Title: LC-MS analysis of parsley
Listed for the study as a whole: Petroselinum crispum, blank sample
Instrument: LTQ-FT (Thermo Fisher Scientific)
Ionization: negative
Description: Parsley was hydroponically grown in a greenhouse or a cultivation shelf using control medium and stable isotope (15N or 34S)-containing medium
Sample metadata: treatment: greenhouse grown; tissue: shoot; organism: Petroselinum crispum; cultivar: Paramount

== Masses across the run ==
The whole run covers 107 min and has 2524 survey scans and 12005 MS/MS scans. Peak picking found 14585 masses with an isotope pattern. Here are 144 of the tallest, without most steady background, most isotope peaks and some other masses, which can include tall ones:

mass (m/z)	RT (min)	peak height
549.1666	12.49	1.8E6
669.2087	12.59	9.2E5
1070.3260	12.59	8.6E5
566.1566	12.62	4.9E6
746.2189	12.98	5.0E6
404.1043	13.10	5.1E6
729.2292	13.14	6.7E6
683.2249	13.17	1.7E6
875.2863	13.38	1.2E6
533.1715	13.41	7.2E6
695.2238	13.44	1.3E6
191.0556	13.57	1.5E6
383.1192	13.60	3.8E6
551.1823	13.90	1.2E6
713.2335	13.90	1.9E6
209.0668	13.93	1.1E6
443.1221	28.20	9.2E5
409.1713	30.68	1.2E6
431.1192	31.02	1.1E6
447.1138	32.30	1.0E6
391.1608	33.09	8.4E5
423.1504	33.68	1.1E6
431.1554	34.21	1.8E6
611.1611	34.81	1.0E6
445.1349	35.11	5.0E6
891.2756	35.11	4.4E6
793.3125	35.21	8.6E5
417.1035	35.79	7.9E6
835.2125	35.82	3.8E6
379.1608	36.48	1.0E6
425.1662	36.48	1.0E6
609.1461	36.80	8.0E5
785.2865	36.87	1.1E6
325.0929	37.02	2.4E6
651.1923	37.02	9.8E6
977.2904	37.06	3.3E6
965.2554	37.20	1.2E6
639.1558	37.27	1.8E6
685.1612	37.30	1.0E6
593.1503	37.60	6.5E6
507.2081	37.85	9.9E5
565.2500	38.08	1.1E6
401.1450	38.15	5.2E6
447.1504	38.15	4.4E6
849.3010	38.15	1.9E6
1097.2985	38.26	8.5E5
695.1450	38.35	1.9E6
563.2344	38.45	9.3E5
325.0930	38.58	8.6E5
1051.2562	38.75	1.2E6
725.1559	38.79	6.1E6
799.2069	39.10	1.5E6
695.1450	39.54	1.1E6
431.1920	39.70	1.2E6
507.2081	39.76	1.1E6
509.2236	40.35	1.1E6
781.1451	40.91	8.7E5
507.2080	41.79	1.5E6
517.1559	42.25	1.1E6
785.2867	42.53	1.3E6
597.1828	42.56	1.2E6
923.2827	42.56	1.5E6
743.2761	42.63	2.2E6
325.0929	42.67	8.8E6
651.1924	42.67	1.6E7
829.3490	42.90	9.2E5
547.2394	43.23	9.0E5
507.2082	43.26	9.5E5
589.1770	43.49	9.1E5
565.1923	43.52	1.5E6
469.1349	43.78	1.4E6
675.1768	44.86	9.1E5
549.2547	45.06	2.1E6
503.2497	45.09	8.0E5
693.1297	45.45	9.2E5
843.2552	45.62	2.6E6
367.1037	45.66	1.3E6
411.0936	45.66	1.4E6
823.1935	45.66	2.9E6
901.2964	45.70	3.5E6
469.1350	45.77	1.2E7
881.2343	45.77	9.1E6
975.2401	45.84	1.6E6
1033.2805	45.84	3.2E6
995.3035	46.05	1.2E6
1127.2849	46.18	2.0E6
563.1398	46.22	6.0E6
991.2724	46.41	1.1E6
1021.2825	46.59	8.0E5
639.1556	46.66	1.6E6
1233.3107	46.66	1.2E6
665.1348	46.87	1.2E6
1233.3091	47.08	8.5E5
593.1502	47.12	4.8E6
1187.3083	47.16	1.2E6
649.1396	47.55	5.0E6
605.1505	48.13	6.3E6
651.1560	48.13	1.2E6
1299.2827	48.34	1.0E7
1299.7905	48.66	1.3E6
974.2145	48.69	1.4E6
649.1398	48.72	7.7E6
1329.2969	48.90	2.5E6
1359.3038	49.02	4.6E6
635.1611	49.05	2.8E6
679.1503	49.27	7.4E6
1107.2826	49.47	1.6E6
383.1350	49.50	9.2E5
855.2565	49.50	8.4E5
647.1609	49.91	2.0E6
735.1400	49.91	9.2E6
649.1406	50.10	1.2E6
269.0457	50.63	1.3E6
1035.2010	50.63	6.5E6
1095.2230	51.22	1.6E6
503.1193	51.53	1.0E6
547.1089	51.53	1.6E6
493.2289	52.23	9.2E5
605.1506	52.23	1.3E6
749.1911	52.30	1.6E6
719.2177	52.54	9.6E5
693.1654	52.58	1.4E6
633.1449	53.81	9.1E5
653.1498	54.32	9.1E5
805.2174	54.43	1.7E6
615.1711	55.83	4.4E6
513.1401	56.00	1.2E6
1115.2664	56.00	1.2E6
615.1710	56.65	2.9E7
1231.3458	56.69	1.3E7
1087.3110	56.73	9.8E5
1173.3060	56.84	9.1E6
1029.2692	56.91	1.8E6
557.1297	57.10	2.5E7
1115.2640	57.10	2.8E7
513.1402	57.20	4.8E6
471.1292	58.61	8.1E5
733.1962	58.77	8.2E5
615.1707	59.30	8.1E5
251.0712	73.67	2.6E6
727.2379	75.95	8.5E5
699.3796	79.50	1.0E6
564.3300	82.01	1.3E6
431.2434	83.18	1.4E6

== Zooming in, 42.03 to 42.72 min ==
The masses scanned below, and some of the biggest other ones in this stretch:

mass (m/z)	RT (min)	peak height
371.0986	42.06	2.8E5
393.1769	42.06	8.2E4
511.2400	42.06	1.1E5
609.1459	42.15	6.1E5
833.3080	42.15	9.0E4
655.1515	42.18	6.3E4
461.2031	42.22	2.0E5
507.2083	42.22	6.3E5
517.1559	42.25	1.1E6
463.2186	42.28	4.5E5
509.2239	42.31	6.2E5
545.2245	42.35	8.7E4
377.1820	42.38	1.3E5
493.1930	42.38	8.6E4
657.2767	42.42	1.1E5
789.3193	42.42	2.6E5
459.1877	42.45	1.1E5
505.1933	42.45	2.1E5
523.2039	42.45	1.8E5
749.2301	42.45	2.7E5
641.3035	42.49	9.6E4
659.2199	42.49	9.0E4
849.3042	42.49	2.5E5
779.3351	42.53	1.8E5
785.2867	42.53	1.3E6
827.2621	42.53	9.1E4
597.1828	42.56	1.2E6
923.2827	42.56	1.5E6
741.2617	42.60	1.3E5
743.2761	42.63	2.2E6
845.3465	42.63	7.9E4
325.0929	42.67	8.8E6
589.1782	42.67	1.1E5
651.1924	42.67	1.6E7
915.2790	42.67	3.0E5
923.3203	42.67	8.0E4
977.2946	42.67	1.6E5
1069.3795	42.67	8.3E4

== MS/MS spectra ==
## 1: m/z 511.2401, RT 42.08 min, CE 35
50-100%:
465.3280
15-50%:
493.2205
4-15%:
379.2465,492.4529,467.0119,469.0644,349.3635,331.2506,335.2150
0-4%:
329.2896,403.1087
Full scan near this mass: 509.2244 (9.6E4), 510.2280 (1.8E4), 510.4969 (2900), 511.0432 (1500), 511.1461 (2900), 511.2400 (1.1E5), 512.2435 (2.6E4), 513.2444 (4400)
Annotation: Tentative composition C22H39O13-. A better scan would help confirm this. Some main peaks are unassigned, so the spectrum may be mixed.

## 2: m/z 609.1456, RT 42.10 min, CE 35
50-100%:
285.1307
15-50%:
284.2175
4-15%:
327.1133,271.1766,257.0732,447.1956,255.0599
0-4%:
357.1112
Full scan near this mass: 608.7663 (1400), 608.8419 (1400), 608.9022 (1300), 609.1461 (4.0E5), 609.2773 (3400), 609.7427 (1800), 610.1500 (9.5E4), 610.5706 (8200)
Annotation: Tentative composition C27H29O16-. A better scan would help confirm this.

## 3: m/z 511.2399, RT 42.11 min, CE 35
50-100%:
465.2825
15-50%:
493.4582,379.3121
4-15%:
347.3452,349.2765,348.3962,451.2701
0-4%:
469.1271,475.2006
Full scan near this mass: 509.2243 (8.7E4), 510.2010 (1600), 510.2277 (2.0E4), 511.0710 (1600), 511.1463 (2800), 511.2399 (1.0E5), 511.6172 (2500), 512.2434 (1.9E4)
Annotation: Tentative composition C22H39O13-. A better scan would help confirm this. Some main peaks are unassigned, so the spectrum may be mixed.

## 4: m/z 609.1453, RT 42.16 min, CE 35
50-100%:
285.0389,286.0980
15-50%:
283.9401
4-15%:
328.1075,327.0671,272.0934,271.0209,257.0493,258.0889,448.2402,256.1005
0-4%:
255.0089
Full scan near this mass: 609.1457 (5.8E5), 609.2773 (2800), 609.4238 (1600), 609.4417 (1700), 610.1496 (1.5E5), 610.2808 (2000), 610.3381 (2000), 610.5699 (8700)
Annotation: Tentative composition C27H29O16-. A better scan would help confirm this.

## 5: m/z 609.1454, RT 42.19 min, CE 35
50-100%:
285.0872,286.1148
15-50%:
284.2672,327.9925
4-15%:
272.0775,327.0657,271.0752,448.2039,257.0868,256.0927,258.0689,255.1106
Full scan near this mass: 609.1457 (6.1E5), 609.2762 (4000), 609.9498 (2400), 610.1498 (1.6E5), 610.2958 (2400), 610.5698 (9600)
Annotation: Tentative composition C27H29O16-. A better scan would help confirm this. Some main peaks are unassigned, so the spectrum may be mixed.

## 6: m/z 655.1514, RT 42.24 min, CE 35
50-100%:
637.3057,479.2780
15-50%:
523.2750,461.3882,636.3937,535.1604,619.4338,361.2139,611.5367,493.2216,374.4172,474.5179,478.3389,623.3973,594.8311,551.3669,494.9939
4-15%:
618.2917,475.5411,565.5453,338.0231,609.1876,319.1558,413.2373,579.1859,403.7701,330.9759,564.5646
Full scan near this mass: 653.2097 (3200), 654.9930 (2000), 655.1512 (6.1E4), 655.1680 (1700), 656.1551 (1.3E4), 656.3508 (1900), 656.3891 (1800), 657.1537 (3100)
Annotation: Tentative composition C28H31O18-. Some main peaks are unassigned, so the spectrum may be mixed.

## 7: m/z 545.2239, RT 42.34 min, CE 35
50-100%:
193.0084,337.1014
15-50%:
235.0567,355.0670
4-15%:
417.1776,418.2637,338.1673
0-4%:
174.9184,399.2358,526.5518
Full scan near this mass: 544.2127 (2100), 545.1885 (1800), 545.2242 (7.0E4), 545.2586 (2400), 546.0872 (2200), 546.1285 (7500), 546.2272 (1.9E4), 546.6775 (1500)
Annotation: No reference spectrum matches. Candidate ion formulas, none certain: C28H38N2O5PS-, score 0.29.

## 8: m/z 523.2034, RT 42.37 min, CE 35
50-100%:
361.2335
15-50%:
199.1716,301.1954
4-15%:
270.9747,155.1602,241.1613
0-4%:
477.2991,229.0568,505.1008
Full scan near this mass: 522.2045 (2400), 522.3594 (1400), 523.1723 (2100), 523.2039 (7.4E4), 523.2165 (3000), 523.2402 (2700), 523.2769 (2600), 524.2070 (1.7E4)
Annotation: Tentative composition C22H35O14-. This ion alone may not settle the call. Some main peaks are unassigned, so the spectrum may be mixed.

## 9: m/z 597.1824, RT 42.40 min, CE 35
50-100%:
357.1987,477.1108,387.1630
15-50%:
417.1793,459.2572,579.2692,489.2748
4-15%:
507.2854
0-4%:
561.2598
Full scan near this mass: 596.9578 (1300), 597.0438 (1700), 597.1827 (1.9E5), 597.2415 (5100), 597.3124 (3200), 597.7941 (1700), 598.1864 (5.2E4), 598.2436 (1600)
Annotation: Tentative composition C27H33O15-. A better scan would help confirm this. Some main peaks are unassigned, so the spectrum may be mixed.

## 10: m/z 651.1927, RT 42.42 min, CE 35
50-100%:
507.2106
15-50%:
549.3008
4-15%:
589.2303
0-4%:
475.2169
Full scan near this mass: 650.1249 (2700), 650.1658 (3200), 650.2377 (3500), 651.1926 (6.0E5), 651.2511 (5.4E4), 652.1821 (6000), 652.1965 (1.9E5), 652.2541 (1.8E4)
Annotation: Tentative composition C30H35O16-. A better scan would help confirm this. Some main peaks are unassigned, so the spectrum may be mixed.

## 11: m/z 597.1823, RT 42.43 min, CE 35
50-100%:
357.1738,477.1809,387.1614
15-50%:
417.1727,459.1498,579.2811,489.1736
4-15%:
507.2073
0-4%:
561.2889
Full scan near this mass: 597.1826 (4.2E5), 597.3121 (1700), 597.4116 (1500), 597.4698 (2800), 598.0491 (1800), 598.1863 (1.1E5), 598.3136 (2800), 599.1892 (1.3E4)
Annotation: Tentative composition C27H33O15-. A better scan would help confirm this.

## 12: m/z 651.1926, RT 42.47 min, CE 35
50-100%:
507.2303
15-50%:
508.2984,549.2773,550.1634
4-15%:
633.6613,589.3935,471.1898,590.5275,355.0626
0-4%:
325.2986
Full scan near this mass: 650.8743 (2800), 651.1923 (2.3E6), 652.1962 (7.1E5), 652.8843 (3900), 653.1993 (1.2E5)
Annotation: Tentative composition C30H35O16-. A better scan would help confirm this. Some main peaks are unassigned, so the spectrum may be mixed.

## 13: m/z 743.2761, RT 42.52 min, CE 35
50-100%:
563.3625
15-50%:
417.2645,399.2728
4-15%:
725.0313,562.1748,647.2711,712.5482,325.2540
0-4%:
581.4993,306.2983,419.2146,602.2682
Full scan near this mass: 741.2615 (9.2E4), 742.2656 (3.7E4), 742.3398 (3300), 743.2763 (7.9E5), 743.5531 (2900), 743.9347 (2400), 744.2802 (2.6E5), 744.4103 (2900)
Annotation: Tentative composition C34H47O18-. A better scan would help confirm this. Some main peaks are unassigned, so the spectrum may be mixed.

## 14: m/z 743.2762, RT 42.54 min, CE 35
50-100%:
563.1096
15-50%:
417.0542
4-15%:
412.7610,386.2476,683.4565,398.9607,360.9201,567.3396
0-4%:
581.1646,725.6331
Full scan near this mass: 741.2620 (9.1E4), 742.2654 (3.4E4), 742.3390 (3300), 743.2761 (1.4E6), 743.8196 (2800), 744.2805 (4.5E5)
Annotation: Tentative composition C34H47O18-. A better scan would help confirm this. Some main peaks are unassigned, so the spectrum may be mixed.

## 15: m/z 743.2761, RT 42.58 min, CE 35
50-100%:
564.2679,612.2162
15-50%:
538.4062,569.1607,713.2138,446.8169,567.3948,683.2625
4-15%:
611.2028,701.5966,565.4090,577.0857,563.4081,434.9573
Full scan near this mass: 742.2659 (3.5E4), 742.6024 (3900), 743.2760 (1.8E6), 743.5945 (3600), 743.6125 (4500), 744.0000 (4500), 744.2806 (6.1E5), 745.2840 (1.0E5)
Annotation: Tentative composition C34H47O18-. A better scan would help confirm this. Some main peaks are unassigned, so the spectrum may be mixed.

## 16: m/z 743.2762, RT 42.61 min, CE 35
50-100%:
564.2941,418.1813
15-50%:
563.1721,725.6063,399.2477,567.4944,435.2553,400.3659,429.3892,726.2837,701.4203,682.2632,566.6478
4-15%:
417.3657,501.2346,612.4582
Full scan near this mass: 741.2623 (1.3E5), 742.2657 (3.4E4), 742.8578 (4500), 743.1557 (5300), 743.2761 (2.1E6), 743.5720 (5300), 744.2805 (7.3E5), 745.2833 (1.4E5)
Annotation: Tentative composition C34H47O18-. A better scan would help confirm this.

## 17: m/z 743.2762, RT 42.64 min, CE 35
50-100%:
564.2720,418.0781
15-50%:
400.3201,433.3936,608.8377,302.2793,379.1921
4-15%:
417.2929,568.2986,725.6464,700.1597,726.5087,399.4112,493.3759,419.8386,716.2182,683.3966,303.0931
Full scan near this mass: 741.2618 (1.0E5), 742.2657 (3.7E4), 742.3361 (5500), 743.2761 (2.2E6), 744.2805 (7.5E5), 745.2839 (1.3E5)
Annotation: Tentative composition C34H47O18-. A better scan would help confirm this.

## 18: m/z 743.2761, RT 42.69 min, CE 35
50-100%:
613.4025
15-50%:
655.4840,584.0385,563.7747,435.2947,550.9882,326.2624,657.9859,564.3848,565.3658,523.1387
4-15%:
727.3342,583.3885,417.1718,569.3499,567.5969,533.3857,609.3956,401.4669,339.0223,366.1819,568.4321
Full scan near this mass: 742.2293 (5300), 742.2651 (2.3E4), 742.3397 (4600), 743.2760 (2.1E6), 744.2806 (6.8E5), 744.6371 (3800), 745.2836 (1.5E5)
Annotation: Tentative composition C34H47O18-. A better scan would help confirm this. Some main peaks are unassigned, so the spectrum may be mixed.

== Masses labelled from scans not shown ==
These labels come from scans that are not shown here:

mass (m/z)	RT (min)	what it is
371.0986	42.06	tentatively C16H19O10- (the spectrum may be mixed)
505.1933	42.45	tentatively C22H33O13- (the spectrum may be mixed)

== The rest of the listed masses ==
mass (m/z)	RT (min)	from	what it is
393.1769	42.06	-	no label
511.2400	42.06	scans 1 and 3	tentatively C22H39O13- (the spectrum may be mixed)
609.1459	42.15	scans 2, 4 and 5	tentatively C27H29O16-
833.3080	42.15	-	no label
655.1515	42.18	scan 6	tentatively C28H31O18- (the spectrum may be mixed)
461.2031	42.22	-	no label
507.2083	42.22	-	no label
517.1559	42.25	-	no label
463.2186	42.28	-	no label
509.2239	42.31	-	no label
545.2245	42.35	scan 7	no label
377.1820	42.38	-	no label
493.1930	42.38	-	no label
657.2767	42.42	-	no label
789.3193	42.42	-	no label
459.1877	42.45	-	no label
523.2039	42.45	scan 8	tentatively C22H35O14- (the spectrum may be mixed)
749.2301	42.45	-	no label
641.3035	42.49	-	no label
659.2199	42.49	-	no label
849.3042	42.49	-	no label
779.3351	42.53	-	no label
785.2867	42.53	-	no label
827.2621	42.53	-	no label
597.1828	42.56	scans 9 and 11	tentatively C27H33O15- (the spectrum may be mixed)
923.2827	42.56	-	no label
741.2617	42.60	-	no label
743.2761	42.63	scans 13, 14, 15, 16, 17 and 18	tentatively C34H47O18- (the spectrum may be mixed)
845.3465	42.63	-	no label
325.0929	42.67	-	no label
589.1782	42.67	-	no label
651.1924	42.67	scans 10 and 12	tentatively C30H35O16- (the spectrum may be mixed)
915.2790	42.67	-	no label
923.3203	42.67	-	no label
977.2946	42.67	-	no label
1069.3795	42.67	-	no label